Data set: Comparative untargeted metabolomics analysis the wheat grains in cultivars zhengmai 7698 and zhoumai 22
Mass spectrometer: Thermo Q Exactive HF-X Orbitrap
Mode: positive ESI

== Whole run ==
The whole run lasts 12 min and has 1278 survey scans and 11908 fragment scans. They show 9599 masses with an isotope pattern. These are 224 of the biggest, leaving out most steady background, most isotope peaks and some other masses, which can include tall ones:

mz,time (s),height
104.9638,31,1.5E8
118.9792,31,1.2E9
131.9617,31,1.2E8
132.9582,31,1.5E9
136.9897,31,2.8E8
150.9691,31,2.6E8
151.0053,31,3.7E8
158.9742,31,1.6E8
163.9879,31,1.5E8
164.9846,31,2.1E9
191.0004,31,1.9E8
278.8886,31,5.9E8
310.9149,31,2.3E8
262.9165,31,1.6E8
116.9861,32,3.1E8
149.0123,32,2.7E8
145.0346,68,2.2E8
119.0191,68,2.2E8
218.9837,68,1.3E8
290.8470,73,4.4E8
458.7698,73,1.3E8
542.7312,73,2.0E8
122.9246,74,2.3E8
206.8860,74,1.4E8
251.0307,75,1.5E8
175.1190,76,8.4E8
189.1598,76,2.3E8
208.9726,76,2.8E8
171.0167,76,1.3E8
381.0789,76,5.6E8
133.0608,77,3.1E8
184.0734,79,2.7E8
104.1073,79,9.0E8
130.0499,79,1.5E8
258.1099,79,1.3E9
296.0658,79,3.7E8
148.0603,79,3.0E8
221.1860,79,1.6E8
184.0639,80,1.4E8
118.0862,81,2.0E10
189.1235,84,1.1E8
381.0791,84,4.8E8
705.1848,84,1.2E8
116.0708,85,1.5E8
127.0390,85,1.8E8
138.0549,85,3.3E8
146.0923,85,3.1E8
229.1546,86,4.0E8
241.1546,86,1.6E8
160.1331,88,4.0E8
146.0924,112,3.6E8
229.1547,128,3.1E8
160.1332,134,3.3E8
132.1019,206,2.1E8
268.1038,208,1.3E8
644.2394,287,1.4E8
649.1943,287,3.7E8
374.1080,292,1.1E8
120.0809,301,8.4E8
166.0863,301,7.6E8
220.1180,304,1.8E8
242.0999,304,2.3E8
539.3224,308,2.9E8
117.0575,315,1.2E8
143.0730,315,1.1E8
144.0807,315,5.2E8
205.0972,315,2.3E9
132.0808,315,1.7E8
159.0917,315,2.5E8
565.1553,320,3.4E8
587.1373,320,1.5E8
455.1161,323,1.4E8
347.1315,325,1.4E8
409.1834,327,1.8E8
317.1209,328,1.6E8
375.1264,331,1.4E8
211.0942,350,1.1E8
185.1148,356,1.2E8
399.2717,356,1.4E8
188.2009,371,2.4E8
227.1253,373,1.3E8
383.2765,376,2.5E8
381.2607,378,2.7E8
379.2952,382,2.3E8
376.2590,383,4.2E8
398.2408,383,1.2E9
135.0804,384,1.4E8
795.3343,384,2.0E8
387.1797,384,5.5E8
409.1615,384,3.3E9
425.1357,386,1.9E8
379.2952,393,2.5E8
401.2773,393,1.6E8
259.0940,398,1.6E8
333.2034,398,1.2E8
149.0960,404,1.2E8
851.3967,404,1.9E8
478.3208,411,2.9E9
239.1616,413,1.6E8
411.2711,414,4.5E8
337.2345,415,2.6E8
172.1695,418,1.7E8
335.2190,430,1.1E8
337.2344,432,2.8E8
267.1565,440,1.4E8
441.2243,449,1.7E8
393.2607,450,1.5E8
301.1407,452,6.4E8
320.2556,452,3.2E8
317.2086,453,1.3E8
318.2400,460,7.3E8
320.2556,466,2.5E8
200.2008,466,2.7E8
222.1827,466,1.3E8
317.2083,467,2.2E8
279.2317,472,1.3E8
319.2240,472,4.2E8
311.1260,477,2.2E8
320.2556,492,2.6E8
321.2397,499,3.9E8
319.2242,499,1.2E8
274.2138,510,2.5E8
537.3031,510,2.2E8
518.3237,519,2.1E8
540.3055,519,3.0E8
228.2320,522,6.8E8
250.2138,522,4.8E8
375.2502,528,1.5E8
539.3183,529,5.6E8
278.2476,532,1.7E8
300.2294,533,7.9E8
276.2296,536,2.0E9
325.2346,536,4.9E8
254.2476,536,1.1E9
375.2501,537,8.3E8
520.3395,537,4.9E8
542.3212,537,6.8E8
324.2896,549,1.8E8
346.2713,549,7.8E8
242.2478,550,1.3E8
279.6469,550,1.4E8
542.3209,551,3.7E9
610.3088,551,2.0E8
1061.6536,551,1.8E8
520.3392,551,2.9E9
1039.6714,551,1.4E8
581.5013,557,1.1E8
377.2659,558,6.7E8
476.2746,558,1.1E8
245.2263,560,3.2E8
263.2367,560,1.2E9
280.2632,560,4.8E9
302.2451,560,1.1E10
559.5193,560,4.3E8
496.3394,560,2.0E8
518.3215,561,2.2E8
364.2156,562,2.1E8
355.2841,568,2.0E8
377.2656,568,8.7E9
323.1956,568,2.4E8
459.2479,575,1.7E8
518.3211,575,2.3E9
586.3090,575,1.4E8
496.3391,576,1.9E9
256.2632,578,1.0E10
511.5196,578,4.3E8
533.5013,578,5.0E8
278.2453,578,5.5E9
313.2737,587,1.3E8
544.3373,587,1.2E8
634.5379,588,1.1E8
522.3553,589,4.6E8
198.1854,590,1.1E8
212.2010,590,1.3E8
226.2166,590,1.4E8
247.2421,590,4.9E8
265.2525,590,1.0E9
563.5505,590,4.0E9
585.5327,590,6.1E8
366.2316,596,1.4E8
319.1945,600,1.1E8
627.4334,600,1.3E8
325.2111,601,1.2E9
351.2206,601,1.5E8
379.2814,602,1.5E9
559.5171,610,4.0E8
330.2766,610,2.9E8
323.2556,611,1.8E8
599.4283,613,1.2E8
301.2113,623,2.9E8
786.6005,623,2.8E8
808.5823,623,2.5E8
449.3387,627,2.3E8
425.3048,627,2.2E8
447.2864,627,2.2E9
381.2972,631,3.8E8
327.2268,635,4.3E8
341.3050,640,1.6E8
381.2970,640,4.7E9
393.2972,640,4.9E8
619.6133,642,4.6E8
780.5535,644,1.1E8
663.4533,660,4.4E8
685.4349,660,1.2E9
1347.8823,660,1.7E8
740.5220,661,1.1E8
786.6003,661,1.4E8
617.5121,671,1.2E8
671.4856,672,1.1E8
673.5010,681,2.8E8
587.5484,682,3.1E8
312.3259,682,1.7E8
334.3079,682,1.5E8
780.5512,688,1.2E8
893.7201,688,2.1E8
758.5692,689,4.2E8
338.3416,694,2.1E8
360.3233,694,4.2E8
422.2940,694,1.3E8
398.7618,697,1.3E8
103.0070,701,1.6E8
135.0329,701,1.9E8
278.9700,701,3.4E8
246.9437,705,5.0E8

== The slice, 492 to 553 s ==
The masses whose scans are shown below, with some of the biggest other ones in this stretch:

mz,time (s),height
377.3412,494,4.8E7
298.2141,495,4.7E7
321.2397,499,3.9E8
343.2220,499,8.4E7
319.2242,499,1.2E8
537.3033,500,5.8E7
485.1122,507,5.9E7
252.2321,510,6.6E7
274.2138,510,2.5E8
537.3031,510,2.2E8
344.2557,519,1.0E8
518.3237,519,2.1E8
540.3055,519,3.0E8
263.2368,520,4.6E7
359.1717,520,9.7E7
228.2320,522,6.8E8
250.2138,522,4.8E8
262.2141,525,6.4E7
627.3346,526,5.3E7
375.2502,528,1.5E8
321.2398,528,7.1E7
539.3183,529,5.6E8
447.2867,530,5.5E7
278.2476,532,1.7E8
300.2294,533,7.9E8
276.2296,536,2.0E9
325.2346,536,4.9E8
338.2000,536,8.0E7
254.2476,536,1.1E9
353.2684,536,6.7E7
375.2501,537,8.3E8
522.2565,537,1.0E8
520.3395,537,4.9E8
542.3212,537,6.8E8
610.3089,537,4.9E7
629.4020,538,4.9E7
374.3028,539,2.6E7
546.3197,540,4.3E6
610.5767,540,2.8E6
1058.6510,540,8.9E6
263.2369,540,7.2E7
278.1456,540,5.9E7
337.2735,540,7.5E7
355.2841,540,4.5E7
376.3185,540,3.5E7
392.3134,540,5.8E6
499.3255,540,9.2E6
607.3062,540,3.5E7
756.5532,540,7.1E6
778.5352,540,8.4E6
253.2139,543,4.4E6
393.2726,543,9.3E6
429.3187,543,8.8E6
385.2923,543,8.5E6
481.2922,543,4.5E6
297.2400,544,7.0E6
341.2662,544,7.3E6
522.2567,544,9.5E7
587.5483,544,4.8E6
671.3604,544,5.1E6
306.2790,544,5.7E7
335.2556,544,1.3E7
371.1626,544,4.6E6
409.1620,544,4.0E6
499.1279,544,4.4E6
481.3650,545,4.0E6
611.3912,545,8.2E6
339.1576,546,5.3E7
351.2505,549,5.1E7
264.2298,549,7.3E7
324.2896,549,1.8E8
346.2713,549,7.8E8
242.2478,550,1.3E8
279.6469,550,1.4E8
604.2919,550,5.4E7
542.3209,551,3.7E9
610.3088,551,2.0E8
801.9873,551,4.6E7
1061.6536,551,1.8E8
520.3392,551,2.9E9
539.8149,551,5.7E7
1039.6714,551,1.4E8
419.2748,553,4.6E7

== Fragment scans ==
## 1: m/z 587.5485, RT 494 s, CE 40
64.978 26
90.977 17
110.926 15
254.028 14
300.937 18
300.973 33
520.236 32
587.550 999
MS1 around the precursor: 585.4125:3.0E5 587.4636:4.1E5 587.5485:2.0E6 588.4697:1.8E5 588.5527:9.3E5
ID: Reads as inorganic or metal-containing ion.

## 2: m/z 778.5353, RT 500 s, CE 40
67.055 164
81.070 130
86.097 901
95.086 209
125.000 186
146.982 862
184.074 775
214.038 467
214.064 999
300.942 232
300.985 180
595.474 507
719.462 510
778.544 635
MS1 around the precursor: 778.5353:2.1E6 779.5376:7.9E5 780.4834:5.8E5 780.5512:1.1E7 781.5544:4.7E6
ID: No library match. No confident formula. Losses from the precursor: C3H9N to 719.462. By mass alone: 95.086 C7H11+, 86.097 C5H12N+, 81.070 C6H9+, 67.055 C5H7+.

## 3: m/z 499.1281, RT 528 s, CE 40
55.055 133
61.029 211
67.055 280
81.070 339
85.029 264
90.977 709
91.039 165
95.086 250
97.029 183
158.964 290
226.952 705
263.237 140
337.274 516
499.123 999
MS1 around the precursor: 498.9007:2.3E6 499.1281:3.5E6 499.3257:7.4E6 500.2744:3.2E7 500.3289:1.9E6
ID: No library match. No confident formula. By mass alone: 95.086 C7H11+, 85.029 C4H5O2+, 81.070 C6H9+, 67.055 C5H7+, 61.029 C2H5O2+. The spectrum may be mixed.

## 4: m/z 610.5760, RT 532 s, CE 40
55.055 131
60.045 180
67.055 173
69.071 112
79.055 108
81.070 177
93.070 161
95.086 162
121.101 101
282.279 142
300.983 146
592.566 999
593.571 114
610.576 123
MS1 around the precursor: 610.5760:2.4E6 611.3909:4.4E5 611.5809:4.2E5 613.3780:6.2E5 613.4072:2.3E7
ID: Assigned ions: 282.279 C18H36NO+, 95.086 C7H11+, 93.070 C7H9+, 81.070 C6H9+, 67.055 C5H7+, 60.045 C2H6NO+. Composition C38H76NO4+; not identified further.

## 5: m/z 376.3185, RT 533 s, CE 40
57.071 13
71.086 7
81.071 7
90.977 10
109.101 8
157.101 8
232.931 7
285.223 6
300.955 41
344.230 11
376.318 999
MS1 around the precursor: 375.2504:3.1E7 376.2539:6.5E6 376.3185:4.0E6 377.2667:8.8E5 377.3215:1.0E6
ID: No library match. No confident formula. By mass alone: 157.101 C12H13+, 109.101 C8H13+, 81.071 C6H9+, 71.086 C5H11+. The spectrum may be mixed.

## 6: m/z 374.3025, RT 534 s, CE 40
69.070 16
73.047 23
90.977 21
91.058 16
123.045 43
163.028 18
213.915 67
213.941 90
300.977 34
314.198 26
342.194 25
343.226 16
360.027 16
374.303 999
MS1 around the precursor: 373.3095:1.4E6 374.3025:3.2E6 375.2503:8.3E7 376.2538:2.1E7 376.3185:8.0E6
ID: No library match. No confident formula. By mass alone: 123.045 C7H7O2+, 69.070 C5H9+.

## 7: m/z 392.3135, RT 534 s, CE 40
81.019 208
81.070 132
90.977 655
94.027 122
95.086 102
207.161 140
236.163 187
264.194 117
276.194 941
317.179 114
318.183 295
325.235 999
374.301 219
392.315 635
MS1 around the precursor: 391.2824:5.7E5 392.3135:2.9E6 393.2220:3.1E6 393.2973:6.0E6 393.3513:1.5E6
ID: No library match. No confident formula. By mass alone: 95.086 C7H11+, 81.070 C6H9+.

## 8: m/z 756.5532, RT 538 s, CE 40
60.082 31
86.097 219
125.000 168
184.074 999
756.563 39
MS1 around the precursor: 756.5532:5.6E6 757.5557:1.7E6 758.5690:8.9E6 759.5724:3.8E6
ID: Assigned product ions: 184.074 C5H15NO4P+, 125.000 C2H6O4P+, 86.097 C5H12N+. phosphatidylcholine; PC 34:3; C42H78NO8P; [M+H]+.

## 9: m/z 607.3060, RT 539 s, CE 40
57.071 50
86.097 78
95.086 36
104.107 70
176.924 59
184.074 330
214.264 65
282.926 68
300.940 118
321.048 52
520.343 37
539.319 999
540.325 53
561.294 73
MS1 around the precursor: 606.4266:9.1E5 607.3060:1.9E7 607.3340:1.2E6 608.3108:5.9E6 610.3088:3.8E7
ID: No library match. No confident formula. By mass alone: 104.107 C5H14NO+, 86.097 C5H12N+.

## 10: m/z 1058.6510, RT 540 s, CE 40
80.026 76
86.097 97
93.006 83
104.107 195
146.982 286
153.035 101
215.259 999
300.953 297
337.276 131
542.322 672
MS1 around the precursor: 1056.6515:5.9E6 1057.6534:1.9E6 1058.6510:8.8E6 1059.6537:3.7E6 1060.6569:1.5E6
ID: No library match. No confident formula. By mass alone: 104.107 C5H14NO+, 86.097 C5H12N+. Often a marker: 104.107 (choline); isomers are possible.

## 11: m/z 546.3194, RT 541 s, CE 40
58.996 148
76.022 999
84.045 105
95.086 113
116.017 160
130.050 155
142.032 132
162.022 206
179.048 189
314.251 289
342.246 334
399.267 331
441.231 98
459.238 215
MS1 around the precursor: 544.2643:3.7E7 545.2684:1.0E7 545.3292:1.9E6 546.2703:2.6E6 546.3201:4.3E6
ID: Assigned product ions: 342.246 C19H36NO2S+, 314.251 C18H36NOS+, 162.022 C5H8NO3S+, 130.050 C5H8NO3+, 116.017 C4H6NOS+, 76.022 C2H6NS+. Likely CCCCCCCCCCCCCCCC(=O)NC(CCC(=O)NC(CS)C(=O)NCC(=O)O)C(=O)O or a close isomer (C26H47N3O7S, [M+H]+).
Possible structures for C26H47N3O7S [M+H]+ (probability):
  10% CCCCCCCCCCCCCCCC(=O)NC(CCC(=O)NC(CS)C(=O)NCC(=O)O)C(=O)O
  90% other

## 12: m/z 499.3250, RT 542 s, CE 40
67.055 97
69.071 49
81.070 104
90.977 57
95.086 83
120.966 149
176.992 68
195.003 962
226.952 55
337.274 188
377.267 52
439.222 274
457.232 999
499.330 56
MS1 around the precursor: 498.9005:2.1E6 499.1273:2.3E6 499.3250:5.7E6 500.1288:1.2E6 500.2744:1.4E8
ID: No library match. No confident formula. Losses from the precursor: C6H10O5 to 337.274. By mass alone: 95.086 C7H11+, 81.070 C6H9+, 67.055 C5H7+.

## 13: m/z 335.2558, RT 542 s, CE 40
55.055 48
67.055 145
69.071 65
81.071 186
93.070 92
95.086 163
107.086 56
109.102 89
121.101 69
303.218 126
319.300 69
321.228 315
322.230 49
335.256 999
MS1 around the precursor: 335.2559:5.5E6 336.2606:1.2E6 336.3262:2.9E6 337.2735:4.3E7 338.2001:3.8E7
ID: Composition C19H36NaO3+; not identified further. This ion alone may not settle the call.

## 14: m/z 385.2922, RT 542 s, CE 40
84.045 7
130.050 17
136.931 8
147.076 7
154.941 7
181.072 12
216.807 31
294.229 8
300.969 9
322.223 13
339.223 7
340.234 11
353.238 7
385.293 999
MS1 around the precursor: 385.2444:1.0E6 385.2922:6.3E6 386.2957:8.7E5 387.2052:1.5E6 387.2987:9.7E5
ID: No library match. No confident formula. By mass alone: 147.076 C5H11N2O3+, 130.050 C5H8NO3+, 84.045 C4H6NO+. Often a marker: 84.045 (glutamate or glutamine fragment); isomers are possible.

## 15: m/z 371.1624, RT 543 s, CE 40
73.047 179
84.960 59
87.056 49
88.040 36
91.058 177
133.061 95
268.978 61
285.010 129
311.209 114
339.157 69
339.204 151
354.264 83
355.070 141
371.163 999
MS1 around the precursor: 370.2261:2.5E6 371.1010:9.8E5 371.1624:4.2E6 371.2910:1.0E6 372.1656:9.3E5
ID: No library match. No confident formula. By mass alone: 88.040 C3H6NO2+, 87.056 C3H7N2O+.

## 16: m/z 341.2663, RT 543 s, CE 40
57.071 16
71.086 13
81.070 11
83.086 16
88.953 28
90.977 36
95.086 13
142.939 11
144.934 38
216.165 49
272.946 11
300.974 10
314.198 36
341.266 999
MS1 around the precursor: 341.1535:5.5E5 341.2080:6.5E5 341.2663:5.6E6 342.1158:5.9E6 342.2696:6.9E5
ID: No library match. No confident formula. By mass alone: 95.086 C7H11+, 83.086 C6H11+, 81.070 C6H9+, 71.086 C5H11+, 57.071 C4H9+.

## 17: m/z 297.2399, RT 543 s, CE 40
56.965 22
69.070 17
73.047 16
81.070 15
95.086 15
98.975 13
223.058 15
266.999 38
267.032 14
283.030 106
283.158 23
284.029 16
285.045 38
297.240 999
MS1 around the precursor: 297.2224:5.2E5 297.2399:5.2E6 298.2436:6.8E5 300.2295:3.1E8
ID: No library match. No confident formula. By mass alone: 95.086 C7H11+, 81.070 C6H9+, 69.070 C5H9+.

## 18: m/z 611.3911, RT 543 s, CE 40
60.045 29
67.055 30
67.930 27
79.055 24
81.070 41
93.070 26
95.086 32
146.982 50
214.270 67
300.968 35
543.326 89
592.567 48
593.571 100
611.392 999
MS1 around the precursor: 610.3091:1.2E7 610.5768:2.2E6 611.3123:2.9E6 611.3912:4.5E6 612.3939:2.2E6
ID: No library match. No confident formula. By mass alone: 95.086 C7H11+, 93.070 C7H9+, 81.070 C6H9+, 67.055 C5H7+, 60.045 C2H6NO+.

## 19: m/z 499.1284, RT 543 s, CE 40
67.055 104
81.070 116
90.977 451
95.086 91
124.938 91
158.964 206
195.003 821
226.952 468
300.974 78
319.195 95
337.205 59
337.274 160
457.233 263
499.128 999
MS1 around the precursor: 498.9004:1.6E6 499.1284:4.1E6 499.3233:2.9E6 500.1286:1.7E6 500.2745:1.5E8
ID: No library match. No confident formula. By mass alone: 95.086 C7H11+, 81.070 C6H9+, 67.055 C5H7+. The spectrum may be mixed.

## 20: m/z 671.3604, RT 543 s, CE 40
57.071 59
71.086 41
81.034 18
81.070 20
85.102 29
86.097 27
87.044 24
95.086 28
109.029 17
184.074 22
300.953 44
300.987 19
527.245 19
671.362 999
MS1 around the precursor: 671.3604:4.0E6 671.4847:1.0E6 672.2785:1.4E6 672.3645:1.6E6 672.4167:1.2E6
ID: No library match. No confident formula. By mass alone: 95.086 C7H11+, 86.097 C5H12N+, 85.102 C6H13+, 71.086 C5H11+, 57.071 C4H9+.

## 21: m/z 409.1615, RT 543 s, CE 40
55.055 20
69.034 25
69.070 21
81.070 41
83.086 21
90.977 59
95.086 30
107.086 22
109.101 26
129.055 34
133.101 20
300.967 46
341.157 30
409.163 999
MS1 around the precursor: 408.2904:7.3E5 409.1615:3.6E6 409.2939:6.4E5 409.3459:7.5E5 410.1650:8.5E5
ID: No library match. No confident formula. By mass alone: 129.055 C6H9O3+, 109.101 C8H13+, 95.086 C7H11+, 81.070 C6H9+, 69.034 C4H5O+.

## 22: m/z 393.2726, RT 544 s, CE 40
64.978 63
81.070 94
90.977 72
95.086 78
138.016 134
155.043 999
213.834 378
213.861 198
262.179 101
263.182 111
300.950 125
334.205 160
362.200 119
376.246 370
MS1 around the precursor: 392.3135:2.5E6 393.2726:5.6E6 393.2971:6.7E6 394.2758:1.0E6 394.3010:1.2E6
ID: Assigned product ions: 376.246 C20H35NNaO4+, 262.179 C14H25NNaO2+, 155.043 C4H8N2NaO3+, 138.016 C4H5NNaO3+. Likely 4-amino-2-(hexadecanoylamino)-4-oxobutanoic acid, CCCCCCCCCCCCCCCC(=O)NC(CC(N)=O)C(=O)O or a close isomer (C20H38N2O4, [M+Na]+). The spectrum may be mixed.
Possible structures for C20H38N2O4 [M+Na]+ (probability):
  32% 4-amino-2-(hexadecanoylamino)-4-oxobutanoic acid, CCCCCCCCCCCCCCCC(=O)NC(CC(N)=O)C(=O)O
  68% other

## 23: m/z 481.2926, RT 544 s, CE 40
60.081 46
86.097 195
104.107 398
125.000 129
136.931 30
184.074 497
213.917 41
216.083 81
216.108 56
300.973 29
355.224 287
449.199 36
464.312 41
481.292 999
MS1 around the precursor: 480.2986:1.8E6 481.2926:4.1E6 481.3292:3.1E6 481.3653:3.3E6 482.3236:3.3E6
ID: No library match. No confident formula. By mass alone: 104.107 C5H14NO+, 86.097 C5H12N+, 60.081 C3H10N+. Often a marker: 104.107 (choline); isomers are possible. The spectrum may be mixed.

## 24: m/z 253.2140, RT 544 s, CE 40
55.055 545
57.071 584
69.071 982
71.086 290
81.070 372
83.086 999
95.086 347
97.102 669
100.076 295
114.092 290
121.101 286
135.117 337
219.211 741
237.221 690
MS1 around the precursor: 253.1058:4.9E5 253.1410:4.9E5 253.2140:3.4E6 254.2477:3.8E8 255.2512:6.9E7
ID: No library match. No confident formula. By mass alone: 71.086 C5H11+, 57.071 C4H9+.

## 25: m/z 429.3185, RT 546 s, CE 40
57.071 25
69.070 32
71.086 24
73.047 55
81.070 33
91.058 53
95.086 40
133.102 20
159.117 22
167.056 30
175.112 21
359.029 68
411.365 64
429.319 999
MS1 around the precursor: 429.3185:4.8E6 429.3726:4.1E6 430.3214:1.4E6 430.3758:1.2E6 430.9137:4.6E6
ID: Reads as siloxane background ion. This scan alone may not settle the call. The spectrum may be mixed.

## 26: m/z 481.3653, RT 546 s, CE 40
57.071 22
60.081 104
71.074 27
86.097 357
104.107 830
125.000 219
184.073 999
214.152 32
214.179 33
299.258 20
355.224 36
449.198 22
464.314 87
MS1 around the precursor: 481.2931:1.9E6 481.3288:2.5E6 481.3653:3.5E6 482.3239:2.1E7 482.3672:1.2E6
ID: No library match. No confident formula. By mass alone: 104.107 C5H14NO+, 86.097 C5H12N+, 60.081 C3H10N+. Often a marker: 104.107 (choline); isomers are possible. The spectrum may be mixed.

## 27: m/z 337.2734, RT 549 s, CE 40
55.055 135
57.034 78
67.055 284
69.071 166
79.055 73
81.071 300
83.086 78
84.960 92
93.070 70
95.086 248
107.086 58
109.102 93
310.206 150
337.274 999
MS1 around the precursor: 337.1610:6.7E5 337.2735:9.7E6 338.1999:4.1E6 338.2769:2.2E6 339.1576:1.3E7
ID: Fragment formulas: 95.086 C7H11+, 81.071 C6H9+, 69.071 C5H9+, 67.055 C5H7+. A weak lead: MG 18:2, C21H38O4, [M+H-H2O]+.

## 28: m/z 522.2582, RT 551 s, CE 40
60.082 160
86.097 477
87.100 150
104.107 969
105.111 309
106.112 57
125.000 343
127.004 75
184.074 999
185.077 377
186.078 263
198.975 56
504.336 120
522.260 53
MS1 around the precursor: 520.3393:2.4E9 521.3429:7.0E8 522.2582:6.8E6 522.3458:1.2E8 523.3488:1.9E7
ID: Assigned ions: 104.107 C5H14NO+, 86.097 C5H12N+, 60.082 C3H10N+. Tentative composition C25H42NNaO7P+. Class: Glycerophospholipids. The spectrum may be mixed.

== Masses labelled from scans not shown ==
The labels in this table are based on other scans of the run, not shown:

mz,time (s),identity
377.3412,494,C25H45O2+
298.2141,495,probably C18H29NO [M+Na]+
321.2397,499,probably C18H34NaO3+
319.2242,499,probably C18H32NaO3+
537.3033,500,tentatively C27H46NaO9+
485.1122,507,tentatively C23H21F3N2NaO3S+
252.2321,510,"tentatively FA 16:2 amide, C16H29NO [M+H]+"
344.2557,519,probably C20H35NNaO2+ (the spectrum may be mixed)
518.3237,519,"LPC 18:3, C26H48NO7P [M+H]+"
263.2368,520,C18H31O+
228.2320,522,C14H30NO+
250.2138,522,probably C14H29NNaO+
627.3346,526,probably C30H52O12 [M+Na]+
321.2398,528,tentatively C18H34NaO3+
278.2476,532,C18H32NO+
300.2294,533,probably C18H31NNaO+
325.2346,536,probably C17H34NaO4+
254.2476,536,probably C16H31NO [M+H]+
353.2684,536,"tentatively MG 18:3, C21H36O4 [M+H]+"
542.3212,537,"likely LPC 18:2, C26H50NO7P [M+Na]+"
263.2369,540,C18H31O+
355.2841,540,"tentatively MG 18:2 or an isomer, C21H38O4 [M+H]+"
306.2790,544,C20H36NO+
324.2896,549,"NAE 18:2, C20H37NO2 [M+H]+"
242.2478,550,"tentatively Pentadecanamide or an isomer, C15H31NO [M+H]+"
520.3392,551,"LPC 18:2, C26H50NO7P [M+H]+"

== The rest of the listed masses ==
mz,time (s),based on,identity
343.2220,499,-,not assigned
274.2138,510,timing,probably [M+Na]+ of the molecule that gives 252.2321 (tentatively FA 16:2 amide)
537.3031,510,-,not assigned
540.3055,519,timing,probably [M+Na]+ of the molecule that gives 518.3237 (LPC 18:3)
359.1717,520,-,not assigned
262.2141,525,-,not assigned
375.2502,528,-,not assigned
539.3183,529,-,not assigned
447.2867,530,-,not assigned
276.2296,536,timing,probably [M+Na]+ of the molecule that gives 254.2476 (C16H31NO)
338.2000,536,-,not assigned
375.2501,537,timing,probably [M+Na]+ of the molecule that gives 353.2684 (tentatively MG 18:3)
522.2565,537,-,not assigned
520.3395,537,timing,probably [M+H]+ of the molecule that gives 542.3212 (likely LPC 18:2)
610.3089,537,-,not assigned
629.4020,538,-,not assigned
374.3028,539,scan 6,not assigned
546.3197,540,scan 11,"likely CCCCCCCCCCCCCCCC(=O)NC(CCC(=O)NC(CS)C(=O)NCC(=O)O)C(=O)O or an isomer, C26H47N3O7S [M+H]+"
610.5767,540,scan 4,C38H76NO4+
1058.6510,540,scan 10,not assigned
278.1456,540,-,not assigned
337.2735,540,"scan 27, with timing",probably [M+H-H2O]+ of the molecule that gives 355.2841 (tentatively MG 18:2 or an isomer)
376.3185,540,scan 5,not assigned
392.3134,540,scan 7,not assigned
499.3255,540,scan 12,not assigned
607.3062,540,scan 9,not assigned
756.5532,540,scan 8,"PC 34:3, C42H78NO8P [M+H]+"
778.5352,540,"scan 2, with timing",probably [M+Na]+ of the molecule that gives 756.5532 (PC 34:3)
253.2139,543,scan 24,not assigned
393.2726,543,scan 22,"likely 4-amino-2-(hexadecanoylamino)-4-oxobutanoic acid or an isomer, C20H38N2O4 [M+Na]+ (the spectrum may be mixed)"
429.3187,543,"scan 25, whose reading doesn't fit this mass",not assigned
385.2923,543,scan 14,not assigned
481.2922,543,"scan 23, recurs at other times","not assigned (perhaps background, or a peak's tail)"
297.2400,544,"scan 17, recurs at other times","not assigned (perhaps background, or a peak's tail)"
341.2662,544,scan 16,not assigned
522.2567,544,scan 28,tentatively C25H42NNaO7P+ (the spectrum may be mixed)
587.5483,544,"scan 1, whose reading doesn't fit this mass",not assigned
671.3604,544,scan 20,not assigned
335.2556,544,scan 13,probably C19H36NaO3+
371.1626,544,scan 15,not assigned
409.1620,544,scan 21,not assigned
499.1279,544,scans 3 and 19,not assigned
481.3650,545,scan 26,not assigned
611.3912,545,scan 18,not assigned
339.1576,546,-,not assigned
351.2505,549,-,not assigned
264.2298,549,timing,probably [M+Na]+ of the molecule that gives 242.2478 (tentatively Pentadecanamide or an isomer)
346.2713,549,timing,probably [M+Na]+ of the molecule that gives 324.2896 (NAE 18:2)
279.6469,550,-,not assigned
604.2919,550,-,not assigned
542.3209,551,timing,probably [M+Na]+ of the molecule that gives 520.3392 (LPC 18:2)
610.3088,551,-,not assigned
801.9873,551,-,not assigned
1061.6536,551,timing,probably [2M+Na]+ of the molecule that gives 520.3392 (LPC 18:2)
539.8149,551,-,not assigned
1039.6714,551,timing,probably [2M+H]+ of the molecule that gives 520.3392 (LPC 18:2)
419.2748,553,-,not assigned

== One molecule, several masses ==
- At 510 s, 2 masses probably come from one molecule, tentatively FA 16:2 amide (C16H29NO): 252.2321 [M+H]+ and 274.2138 [M+Na]+.
- At 519 s, 2 masses probably come from one molecule, LPC 18:3 (C26H48NO7P): 518.3237 [M+H]+ and 540.3055 [M+Na]+.
- At 536 s, 2 masses probably come from one molecule, tentatively MG 18:3 (C21H36O4): 353.2684 [M+H]+ and 375.2501 [M+Na]+.
- At 536 s, 2 masses probably come from one molecule, C16H31NO: 254.2476 [M+H]+ and 276.2296 [M+Na]+.
- At 537 s, 2 masses probably come from one molecule, likely LPC 18:2 (C26H50NO7P): 542.3212 [M+Na]+ and 520.3395 [M+H]+.
- At 540 s, 2 masses probably come from one molecule, PC 34:3 (C42H78NO8P): 756.5532 [M+H]+ and 778.5352 [M+Na]+.
- At 540 s, 2 masses probably come from one molecule, tentatively MG 18:2 or an isomer (C21H38O4): 355.2841 [M+H]+ and 337.2735 [M+H-H2O]+.
- At 549 s, 2 masses probably come from one molecule, NAE 18:2 (C20H37NO2): 324.2896 [M+H]+ and 346.2713 [M+Na]+.
- At 550 s, 2 masses probably come from one molecule, tentatively Pentadecanamide or an isomer (C15H31NO): 242.2478 [M+H]+ and 264.2298 [M+Na]+.
- At 551 s, 4 masses probably come from one molecule, LPC 18:2 (C26H50NO7P): 520.3392 [M+H]+, 542.3209 [M+Na]+, 1039.6714 [2M+H]+ and 1061.6536 [2M+Na]+.